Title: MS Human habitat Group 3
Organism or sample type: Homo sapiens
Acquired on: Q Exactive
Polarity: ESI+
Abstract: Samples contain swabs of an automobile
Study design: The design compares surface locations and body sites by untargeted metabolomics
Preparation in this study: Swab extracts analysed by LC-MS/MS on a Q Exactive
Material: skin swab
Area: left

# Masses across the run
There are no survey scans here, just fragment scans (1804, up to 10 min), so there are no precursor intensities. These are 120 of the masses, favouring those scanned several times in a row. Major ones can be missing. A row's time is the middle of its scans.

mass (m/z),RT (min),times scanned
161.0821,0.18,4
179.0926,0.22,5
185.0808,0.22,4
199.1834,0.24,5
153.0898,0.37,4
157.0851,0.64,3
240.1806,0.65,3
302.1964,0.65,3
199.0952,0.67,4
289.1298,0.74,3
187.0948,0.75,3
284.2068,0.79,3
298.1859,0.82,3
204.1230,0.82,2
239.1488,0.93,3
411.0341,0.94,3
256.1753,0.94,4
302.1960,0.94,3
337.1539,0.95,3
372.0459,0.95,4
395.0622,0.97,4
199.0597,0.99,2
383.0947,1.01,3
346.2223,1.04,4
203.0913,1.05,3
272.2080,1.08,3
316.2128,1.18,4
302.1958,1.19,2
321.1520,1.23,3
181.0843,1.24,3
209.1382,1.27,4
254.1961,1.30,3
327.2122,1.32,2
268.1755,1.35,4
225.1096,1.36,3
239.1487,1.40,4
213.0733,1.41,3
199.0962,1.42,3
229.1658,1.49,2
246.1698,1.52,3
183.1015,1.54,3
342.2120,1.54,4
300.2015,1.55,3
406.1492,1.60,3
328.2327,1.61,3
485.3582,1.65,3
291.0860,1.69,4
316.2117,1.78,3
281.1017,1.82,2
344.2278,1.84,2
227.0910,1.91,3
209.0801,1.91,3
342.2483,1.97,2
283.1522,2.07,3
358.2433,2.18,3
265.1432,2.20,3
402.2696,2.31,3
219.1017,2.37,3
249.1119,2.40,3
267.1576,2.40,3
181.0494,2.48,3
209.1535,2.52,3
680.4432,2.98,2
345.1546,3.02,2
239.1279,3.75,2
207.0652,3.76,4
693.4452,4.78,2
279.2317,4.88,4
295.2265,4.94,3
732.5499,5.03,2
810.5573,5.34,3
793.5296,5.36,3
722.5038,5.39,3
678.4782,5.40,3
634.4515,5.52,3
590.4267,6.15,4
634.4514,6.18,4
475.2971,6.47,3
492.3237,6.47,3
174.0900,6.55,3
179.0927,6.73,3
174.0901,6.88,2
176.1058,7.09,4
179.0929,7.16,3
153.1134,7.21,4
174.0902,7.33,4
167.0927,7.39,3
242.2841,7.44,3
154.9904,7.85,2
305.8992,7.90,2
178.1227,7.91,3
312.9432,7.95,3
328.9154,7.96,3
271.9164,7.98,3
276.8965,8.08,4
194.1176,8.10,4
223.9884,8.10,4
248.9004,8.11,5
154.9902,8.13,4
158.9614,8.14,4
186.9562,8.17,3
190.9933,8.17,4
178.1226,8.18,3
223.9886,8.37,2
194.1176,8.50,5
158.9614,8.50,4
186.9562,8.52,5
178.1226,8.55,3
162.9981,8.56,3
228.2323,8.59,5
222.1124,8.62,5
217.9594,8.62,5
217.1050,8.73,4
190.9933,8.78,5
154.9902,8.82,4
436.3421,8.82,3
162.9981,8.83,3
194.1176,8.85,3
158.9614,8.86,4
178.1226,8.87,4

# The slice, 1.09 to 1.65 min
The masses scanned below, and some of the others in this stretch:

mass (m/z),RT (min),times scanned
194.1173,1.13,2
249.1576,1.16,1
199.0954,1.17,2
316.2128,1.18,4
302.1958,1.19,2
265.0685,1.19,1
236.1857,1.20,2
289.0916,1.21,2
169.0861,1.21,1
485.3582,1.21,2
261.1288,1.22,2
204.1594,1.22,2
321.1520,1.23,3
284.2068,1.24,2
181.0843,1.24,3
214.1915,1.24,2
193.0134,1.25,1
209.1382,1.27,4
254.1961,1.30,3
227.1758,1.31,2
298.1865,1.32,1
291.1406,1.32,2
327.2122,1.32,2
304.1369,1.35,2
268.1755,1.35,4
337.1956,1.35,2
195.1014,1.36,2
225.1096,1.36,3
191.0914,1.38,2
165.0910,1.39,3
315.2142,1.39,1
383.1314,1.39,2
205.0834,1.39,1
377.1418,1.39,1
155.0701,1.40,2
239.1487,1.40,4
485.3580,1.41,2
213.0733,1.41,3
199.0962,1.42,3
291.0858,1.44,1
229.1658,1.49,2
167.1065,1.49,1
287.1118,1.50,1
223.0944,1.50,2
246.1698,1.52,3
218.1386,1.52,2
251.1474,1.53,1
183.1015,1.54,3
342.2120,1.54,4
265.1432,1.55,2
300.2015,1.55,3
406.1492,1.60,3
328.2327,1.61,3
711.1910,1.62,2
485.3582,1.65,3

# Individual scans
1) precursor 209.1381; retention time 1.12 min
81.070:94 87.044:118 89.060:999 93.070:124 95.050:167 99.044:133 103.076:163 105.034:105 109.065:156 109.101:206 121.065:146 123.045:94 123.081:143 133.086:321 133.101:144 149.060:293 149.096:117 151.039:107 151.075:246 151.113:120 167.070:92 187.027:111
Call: C9H21O5+; most likely C9H20O5 as [M+H]+. No structure assigned. (p = 0.92).
Structure candidates for C9H20O5 [M+H]+, most likely first:
COCCOCCOCCOCCO 28%
3-[2-[2-(2-hydroxyethoxy)ethoxy]ethoxy]propan-1-ol, OCCCOCCOCCOCCO (in silico) 4%
other 68%
Fragment ions:
m/z 123.081 C8H11O+
m/z 121.065 C8H9O+
m/z 109.101 C8H13+
m/z 109.065 C7H9O+
m/z 103.076 C5H11O2+
m/z 99.044 C5H7O2+
m/z 95.050 C6H7O+
m/z 93.070 C7H9+
m/z 89.060 C4H9O2+
m/z 87.044 C4H7O2+
m/z 81.070 C6H9+

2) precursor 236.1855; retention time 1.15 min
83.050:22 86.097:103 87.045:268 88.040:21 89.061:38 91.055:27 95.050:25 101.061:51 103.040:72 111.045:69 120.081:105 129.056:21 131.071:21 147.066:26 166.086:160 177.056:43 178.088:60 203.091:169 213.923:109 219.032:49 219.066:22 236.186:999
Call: Tentative composition C11H26NO4+. This scan alone may not settle the call.

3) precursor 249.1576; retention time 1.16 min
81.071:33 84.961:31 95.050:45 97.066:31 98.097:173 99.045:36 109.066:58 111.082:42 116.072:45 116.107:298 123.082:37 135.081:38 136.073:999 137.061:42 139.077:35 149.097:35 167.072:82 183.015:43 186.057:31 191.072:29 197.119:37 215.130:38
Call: Ion formula C12H22N2NaO2+; adduct and structure open. (p = 0.96).
Fragment ions:
m/z 137.061 C8H9O2+
m/z 136.073 C6H11NNaO+
m/z 116.107 C6H14NO+
m/z 116.072 C5H10NO2+
m/z 111.082 C7H11O+
m/z 109.066 C7H9O+
m/z 98.097 C6H12N+
m/z 95.050 C6H7O+

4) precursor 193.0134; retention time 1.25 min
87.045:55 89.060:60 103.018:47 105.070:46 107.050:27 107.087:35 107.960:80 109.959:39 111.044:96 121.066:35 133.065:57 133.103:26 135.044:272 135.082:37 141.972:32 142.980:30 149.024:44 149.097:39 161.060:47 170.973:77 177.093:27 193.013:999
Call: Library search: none. No formula scored well. Precursor loses CO2 to 149.024.

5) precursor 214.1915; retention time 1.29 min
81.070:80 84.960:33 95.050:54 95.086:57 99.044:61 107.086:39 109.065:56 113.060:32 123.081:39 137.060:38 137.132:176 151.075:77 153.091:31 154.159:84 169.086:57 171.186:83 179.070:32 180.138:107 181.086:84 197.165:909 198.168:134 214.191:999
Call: C11H24N3O+; most likely C11H23N3O as [M+H]+. No structure assigned. (p = 0.94).
Structure candidates for C11H23N3O [M+H]+, most likely first:
(5-amino-1,3,3-trimethylcyclohexyl)methylurea, CC1(C)CC(N)CC(C)(CNC(N)=O)C1 23%
[3-(aminomethyl)-3,5,5-trimethylcyclohexyl]urea, CC1(C)CC(NC(N)=O)CC(C)(CN)C1 4%
other 73%
Fragment ions:
m/z 214.191 C11H24N3O+ precursor
m/z 197.165 C11H21N2O+ (loss of NH3)
m/z 171.186 C10H23N2+ (loss of HNCO)
m/z 154.159 C10H20N+ (loss of CH4N2O)
m/z 137.132 C10H17+ (loss of CH7N3O)
m/z 109.065 C7H9O+
m/z 107.086 C8H11+
m/z 95.086 C7H11+
m/z 95.050 C6H7O+
m/z 81.070 C6H9+

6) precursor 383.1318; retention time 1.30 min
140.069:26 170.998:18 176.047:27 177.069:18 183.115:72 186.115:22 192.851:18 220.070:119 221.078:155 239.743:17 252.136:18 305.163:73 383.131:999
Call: Tentative composition C16H24NaO9+. This scan alone may not settle the call. (p = 0.67).
Fragment ions:
m/z 383.131 C16H24NaO9+ precursor
m/z 252.136 C14H20O4+•
m/z 221.078 C10H14NaO4+
m/z 220.070 C10H13NaO4+•
m/z 176.047 C10H8O3+•

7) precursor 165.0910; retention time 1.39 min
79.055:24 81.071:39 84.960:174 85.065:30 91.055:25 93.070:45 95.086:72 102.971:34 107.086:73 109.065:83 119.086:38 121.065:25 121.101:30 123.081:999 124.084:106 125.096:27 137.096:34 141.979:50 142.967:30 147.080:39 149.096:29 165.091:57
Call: C10H13O2+; most likely C10H12O2 as [M+H]+. No structure assigned. (p = 0.83).
Fragment ions:
m/z 165.091 C10H13O2+ precursor
m/z 123.081 C8H11O+ (loss of C2H2O)
m/z 109.065 C7H9O+ (loss of C3H4O)
m/z 107.086 C8H11+ (loss of C2H2O2)
m/z 95.086 C7H11+ (loss of C3H2O2)
m/z 93.070 C7H9+ (loss of C3H4O2)

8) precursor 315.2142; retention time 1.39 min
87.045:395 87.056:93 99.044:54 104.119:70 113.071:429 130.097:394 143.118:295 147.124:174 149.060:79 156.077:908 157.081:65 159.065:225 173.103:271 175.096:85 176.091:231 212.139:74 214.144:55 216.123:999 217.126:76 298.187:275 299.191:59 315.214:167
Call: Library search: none. Formula candidates: C13H27N6O3+, score 0.41. Low-mass fragments fit 173.103 C6H13N4O2+, 156.077 C6H10N3O2+, 147.124 C5H15N4O+, 143.118 C7H15N2O+, 130.097 C5H12N3O+, 113.071 C5H9N2O+, 104.119 C4H14N3+, 99.044 C5H7O2+, 87.056 C3H7N2O+, 87.045 C4H7O2+.

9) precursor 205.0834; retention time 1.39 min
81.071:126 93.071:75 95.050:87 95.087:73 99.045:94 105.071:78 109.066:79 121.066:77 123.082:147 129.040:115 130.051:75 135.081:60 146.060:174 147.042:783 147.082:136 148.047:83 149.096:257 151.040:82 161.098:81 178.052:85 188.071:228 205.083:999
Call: Ion formula C10H14NaO3+; adduct and structure open. Another ion of the same compound would help confirm this.

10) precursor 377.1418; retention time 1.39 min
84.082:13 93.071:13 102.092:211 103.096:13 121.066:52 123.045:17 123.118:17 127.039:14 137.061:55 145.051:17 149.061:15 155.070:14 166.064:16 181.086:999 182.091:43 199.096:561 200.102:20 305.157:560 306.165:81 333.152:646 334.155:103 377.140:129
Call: Tentative composition C14H26NaO10+. Another ion of the same compound would help confirm this. (p = 0.72).
Fragment ions:
m/z 377.140 C14H26NaO10+ precursor
m/z 333.152 C13H26NaO8+ (loss of CO2)
m/z 305.157 C12H26NaO7+ (loss of C2O3)
m/z 199.096 C10H15O4+
m/z 181.086 C10H13O3+

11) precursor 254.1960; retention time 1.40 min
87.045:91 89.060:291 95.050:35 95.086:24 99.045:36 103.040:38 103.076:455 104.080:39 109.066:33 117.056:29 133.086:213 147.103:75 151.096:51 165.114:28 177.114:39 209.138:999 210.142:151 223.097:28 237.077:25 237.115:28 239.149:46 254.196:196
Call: C11H28NO5+; most likely C11H24O5 as [M+NH4]+. No structure assigned. (p = 0.75).
Structure candidates for C11H24O5 [M+NH4]+, most likely first:
1-[2-[2-(2-ethoxyethoxy)ethoxy]ethoxy]-2-methoxyethane, CCOCCOCCOCCOCCOC 21%
other 79%
Fragment ions:
m/z 254.196 C11H28NO5+ precursor
m/z 209.138 C9H21O5+ (loss of C2H7N)
m/z 151.096 C6H15O4+
m/z 103.076 C5H11O2+
m/z 89.060 C4H9O2+
m/z 87.045 C4H7O2+

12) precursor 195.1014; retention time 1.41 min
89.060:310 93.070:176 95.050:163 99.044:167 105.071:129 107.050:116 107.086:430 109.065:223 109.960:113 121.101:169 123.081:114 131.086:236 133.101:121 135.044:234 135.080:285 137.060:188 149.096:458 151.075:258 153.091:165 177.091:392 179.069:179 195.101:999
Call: Ion formula C11H15O3+; adduct and structure open. (p = 1.00).
Fragment ions:
m/z 195.101 C11H15O3+ precursor
m/z 177.091 C11H13O2+ (loss of H2O)
m/z 153.091 C9H13O2+ (loss of C2H2O)
m/z 151.075 C9H11O2+ (loss of C2H4O)
m/z 149.096 C10H13O+ (loss of CH2O2)
m/z 137.060 C8H9O2+ (loss of C3H6O)
m/z 135.080 C9H11O+ (loss of C2H4O2)
m/z 135.044 C8H7O2+ (loss of C3H8O)
m/z 131.086 C10H11+ (loss of CH2O2 + H2O)
m/z 123.081 C8H11O+ (loss of C3H4O2)
m/z 121.101 C9H13+ (loss of C2H2O3)
m/z 109.065 C7H9O+ (loss of C4H6O2)
m/z 107.086 C8H11+ (loss of C3H4O3)
m/z 107.050 C7H7O+ (loss of C4H8O2)
m/z 105.071 C8H9+ (loss of C3H6O3)
m/z 99.044 C5H7O2+ (loss of C6H8O)
m/z 95.050 C6H7O+
m/z 93.070 C7H9+

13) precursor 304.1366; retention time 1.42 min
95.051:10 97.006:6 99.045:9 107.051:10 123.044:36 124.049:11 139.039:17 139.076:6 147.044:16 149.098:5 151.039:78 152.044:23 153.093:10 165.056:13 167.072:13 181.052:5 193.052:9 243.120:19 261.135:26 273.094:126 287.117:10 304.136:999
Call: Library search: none. No formula scored well. Precursor loses CH5N to 273.094. Low-mass fragments fit 123.044 C7H7O2+.

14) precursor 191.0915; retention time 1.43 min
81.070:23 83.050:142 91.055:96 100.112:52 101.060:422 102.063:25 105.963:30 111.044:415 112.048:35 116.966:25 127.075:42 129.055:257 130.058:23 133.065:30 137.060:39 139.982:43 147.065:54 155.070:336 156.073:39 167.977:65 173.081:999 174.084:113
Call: Tentatively 6-(2-hydroxyethoxy)-6-oxohexanoic acid, O=C(O)CCCCC(=O)OCCO (C8H14O5, [M+H]+). (p = 0.52).
Structure candidates for C8H14O5 [M+H]+, most likely first:
6-(2-hydroxyethoxy)-6-oxohexanoic acid, O=C(O)CCCCC(=O)OCCO 52%
5-(2-hydroxy-1,3-dioxolan-2-yl)pentanoic acid, O=C(O)CCCCC1(O)OCCO1 3%
other 45%
Fragment ions:
m/z 173.081 C8H13O4+ (loss of H2O)
m/z 155.070 C8H11O3+ (loss of 2 H2O)
m/z 147.065 C6H11O4+ (loss of C2H4O)
m/z 129.055 C6H9O3+ (loss of C2H6O2)
m/z 127.075 C7H11O2+ (loss of CH2O2 + H2O)
m/z 111.044 C6H7O2+
m/z 101.060 C5H9O2+ (loss of C3H6O3)
m/z 91.055 C7H7+
m/z 83.050 C5H7O+

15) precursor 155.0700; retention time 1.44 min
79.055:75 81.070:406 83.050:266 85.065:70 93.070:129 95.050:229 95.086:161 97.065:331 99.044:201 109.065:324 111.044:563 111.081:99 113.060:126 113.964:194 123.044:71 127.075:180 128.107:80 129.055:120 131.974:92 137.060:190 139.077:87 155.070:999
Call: Ion formula C8H11O3+; adduct and structure open. Possibly formed in the source. (p = 1.00).
Fragment ions:
m/z 155.070 C8H11O3+ precursor
m/z 137.060 C8H9O2+ (loss of H2O)
m/z 129.055 C6H9O3+ (loss of C2H2)
m/z 127.075 C7H11O2+ (loss of CO)
m/z 123.044 C7H7O2+ (loss of CH4O)
m/z 113.060 C6H9O2+ (loss of C2H2O)
m/z 111.081 C7H11O+ (loss of CO2)
m/z 111.044 C6H7O2+ (loss of C2H4O)
m/z 109.065 C7H9O+ (loss of CH2O2)
m/z 99.044 C5H7O2+ (loss of C3H4O)
m/z 97.065 C6H9O+ (loss of C2H2O2)
m/z 95.050 C6H7O+ (loss of C2H4O2)
m/z 93.070 C7H9+ (loss of CH2O3)
m/z 85.065 C5H9O+ (loss of C3H2O2)
m/z 83.050 C5H7O+ (loss of C3H4O2)
m/z 81.070 C6H9+ (loss of C2H2O3)
m/z 79.055 C6H7+ (loss of C2H4O3)

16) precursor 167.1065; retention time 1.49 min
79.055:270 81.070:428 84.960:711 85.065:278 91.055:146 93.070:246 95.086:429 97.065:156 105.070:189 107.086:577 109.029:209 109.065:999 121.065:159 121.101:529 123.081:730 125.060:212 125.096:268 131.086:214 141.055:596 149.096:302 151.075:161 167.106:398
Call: C10H15O2+; most likely C10H14O2 as [M+H]+. No structure assigned. (p = 0.86).
Fragment ions:
m/z 167.106 C10H15O2+ precursor
m/z 151.075 C9H11O2+ (loss of CH4)
m/z 149.096 C10H13O+ (loss of H2O)
m/z 131.086 C10H11+ (loss of 2 H2O)
m/z 125.096 C8H13O+ (loss of C2H2O)
m/z 125.060 C7H9O2+ (loss of C3H6)
m/z 123.081 C8H11O+ (loss of C2H4O)
m/z 121.101 C9H13+ (loss of CH2O2)
m/z 121.065 C8H9O+ (loss of C2H6O)
m/z 109.065 C7H9O+ (loss of C3H6O)
m/z 109.029 C6H5O2+ (loss of C4H10)
m/z 107.086 C8H11+ (loss of C2H4O2)
m/z 105.070 C8H9+ (loss of C2H6O2)
m/z 97.065 C6H9O+ (loss of C4H6O)
m/z 95.086 C7H11+ (loss of C3H4O2)
m/z 93.070 C7H9+ (loss of C3H6O2)
m/z 91.055 C7H7+ (loss of C3H8O2)
m/z 85.065 C5H9O+ (loss of C5H6O)
m/z 81.070 C6H9+ (loss of C4H6O2)
m/z 79.055 C6H7+ (loss of C4H8O2)

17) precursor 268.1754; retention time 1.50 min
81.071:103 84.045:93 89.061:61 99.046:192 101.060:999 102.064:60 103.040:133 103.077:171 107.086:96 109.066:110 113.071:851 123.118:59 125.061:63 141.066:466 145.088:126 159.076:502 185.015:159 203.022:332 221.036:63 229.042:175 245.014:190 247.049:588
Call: Tentative composition C11H26NO6+. This scan alone may not settle the call. Some main peaks are unassigned, so the spectrum may be mixed.

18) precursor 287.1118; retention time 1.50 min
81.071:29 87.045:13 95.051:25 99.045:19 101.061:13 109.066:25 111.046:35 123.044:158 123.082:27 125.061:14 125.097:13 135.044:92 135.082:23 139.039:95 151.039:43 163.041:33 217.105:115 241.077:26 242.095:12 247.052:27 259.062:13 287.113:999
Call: Tentative composition C13H19O7+. (p = 0.77).
Fragment ions:
m/z 287.113 C13H19O7+ precursor
m/z 151.039 C8H7O3+
m/z 139.039 C7H7O3+
m/z 135.044 C8H7O2+
m/z 125.061 C7H9O2+
m/z 123.044 C7H7O2+
m/z 99.045 C5H7O2+
m/z 87.045 C4H7O2+

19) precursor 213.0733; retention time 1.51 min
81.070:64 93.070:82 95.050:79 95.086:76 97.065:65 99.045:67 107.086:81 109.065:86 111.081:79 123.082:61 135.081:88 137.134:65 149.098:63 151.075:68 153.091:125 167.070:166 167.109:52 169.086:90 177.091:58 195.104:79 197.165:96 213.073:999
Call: Appears at about the same time as scan 14, and the two masses fit one molecule, C8H14O5, as [M+H]+ there and [M+Na]+ here. The ion is then C8H14NaO5+.

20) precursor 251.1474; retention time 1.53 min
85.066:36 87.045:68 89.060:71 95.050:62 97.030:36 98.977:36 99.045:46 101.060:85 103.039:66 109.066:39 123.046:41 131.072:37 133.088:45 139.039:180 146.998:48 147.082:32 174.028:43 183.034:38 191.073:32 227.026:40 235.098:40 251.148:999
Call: Ion formula C10H20N4NaO2+; adduct and structure open. Another ion of the same compound would help confirm this.

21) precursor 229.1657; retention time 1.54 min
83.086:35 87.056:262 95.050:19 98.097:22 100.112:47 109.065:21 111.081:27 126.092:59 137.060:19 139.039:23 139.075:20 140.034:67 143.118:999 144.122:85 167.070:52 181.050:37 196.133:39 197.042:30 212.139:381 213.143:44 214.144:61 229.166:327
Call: C10H21N4O2+; most likely C10H20N4O2 as [M+H]+. No structure assigned. (p = 0.78).
Structure candidates for C10H20N4O2 [M+H]+, most likely first:
NCCCCCCNC(=O)N1CCNC1=O (in silico) 16%
O=C1NCCCCCCNC(=O)NCCN1 (in silico) 4%
other 80%
Fragment ions:
m/z 229.166 C10H21N4O2+ precursor
m/z 212.139 C10H18N3O2+ (loss of NH3)
m/z 143.118 C7H15N2O+ (loss of C3H6N2O)
m/z 126.092 C7H12NO+
m/z 100.112 C6H14N+
m/z 87.056 C3H7N2O+

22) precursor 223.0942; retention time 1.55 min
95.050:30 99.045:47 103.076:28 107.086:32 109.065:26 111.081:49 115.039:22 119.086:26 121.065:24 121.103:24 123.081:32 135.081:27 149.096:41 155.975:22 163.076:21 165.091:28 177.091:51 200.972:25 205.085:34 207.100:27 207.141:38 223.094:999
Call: Tentative composition C10H16NaO4+.

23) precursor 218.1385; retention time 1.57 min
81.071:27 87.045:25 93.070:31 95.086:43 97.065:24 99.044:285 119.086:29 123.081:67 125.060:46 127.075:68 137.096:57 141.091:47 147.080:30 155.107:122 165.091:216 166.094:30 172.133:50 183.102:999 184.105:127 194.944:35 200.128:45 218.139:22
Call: Ion formula C10H20NO4+; adduct and structure open. (p = 1.00).
Fragment ions:
m/z 218.139 C10H20NO4+ precursor
m/z 200.128 C10H18NO3+ (loss of H2O)
m/z 183.102 C10H15O3+ (loss of H2O + NH3)
m/z 172.133 C9H18NO2+ (loss of CH2O2)
m/z 165.091 C10H13O2+ (loss of 2 H2O + NH3)
m/z 155.107 C9H15O2+ (loss of CH5NO2)
m/z 141.091 C8H13O2+ (loss of C2H7NO2)
m/z 137.096 C9H13O+
m/z 127.075 C7H11O2+ (loss of C3H9NO2)
m/z 125.060 C7H9O2+
m/z 123.081 C8H11O+
m/z 99.044 C5H7O2+
m/z 95.086 C7H11+

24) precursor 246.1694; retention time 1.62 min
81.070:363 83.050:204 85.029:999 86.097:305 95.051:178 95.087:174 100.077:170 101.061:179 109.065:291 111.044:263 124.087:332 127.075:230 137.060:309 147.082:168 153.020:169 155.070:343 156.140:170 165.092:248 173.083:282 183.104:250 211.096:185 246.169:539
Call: Tentative composition C12H24NO4+.

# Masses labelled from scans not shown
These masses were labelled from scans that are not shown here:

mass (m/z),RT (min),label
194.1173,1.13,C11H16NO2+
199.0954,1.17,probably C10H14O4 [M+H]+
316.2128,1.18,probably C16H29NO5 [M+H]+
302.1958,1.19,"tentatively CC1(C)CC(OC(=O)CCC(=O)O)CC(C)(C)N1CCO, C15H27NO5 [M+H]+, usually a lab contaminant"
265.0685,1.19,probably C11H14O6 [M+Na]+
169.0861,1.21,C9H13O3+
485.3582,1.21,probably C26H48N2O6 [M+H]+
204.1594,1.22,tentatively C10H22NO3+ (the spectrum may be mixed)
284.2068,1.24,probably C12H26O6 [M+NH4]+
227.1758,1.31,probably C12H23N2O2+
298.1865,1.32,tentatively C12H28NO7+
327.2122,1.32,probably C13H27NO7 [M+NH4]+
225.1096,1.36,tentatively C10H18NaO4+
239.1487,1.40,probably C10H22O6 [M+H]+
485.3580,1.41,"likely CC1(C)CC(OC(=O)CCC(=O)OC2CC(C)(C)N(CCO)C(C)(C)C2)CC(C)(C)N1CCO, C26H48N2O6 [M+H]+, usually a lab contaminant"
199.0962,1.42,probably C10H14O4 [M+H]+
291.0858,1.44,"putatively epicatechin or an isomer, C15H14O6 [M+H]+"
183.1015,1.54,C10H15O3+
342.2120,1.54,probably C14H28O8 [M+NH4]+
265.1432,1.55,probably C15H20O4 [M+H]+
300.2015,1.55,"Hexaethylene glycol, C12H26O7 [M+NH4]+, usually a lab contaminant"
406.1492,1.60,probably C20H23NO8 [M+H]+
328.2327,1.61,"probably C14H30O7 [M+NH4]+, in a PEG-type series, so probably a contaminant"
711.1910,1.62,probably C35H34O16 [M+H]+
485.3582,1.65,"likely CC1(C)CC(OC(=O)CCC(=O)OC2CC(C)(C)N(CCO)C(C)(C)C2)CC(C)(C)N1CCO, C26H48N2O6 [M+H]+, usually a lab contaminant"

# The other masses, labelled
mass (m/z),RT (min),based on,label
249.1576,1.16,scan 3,C12H22N2NaO2+
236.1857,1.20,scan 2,tentatively C11H26NO4+
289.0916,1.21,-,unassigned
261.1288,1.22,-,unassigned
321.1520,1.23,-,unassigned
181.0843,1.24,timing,probably [M+H-H2O]+ of the molecule that gives 199.0954 (C10H14O4)
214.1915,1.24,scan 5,probably C11H23N3O [M+H]+
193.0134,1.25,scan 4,unassigned
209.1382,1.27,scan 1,probably C9H20O5 [M+H]+
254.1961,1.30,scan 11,probably C11H24O5 [M+NH4]+
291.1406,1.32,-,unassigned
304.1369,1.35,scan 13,unassigned
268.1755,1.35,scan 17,tentatively C11H26NO6+ (the spectrum may be mixed)
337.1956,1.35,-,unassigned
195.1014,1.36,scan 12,C11H15O3+
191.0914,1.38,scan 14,"tentatively 6-(2-hydroxyethoxy)-6-oxohexanoic acid, C8H14O5 [M+H]+, usually a lab contaminant"
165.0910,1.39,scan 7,probably C10H12O2 [M+H]+
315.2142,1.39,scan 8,unassigned
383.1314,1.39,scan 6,tentatively C16H24NaO9+
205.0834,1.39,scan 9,probably C10H14NaO3+
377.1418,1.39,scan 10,tentatively C14H26NaO10+
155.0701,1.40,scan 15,C8H11O3+
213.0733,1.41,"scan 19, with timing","probably [M+Na]+ of the molecule that gives 191.0914 (tentatively 6-(2-hydroxyethoxy)-6-oxohexanoic acid), usually a lab contaminant"
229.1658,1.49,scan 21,probably C10H20N4O2 [M+H]+
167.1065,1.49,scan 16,probably C10H14O2 [M+H]+
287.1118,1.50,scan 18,tentatively C13H19O7+
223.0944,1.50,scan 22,tentatively C10H16NaO4+
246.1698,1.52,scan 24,tentatively C12H24NO4+
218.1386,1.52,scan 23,C10H20NO4+
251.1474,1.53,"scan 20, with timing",probably [M+Na]+ of the molecule that gives 229.1658 (C10H20N4O2)

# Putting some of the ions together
- At 1.17 min, 2 masses probably come from one molecule, C10H14O4: 199.0954 [M+H]+ and 181.0843 [M+H-H2O]+.
- At 1.38 min, 2 masses probably come from one molecule, tentatively 6-(2-hydroxyethoxy)-6-oxohexanoic acid (C8H14O5), usually a lab contaminant: 191.0914 [M+H]+ and 213.0733 [M+Na]+.
- At 1.49 min, 2 masses probably come from one molecule, C10H20N4O2: 229.1658 [M+H]+ and 251.1474 [M+Na]+.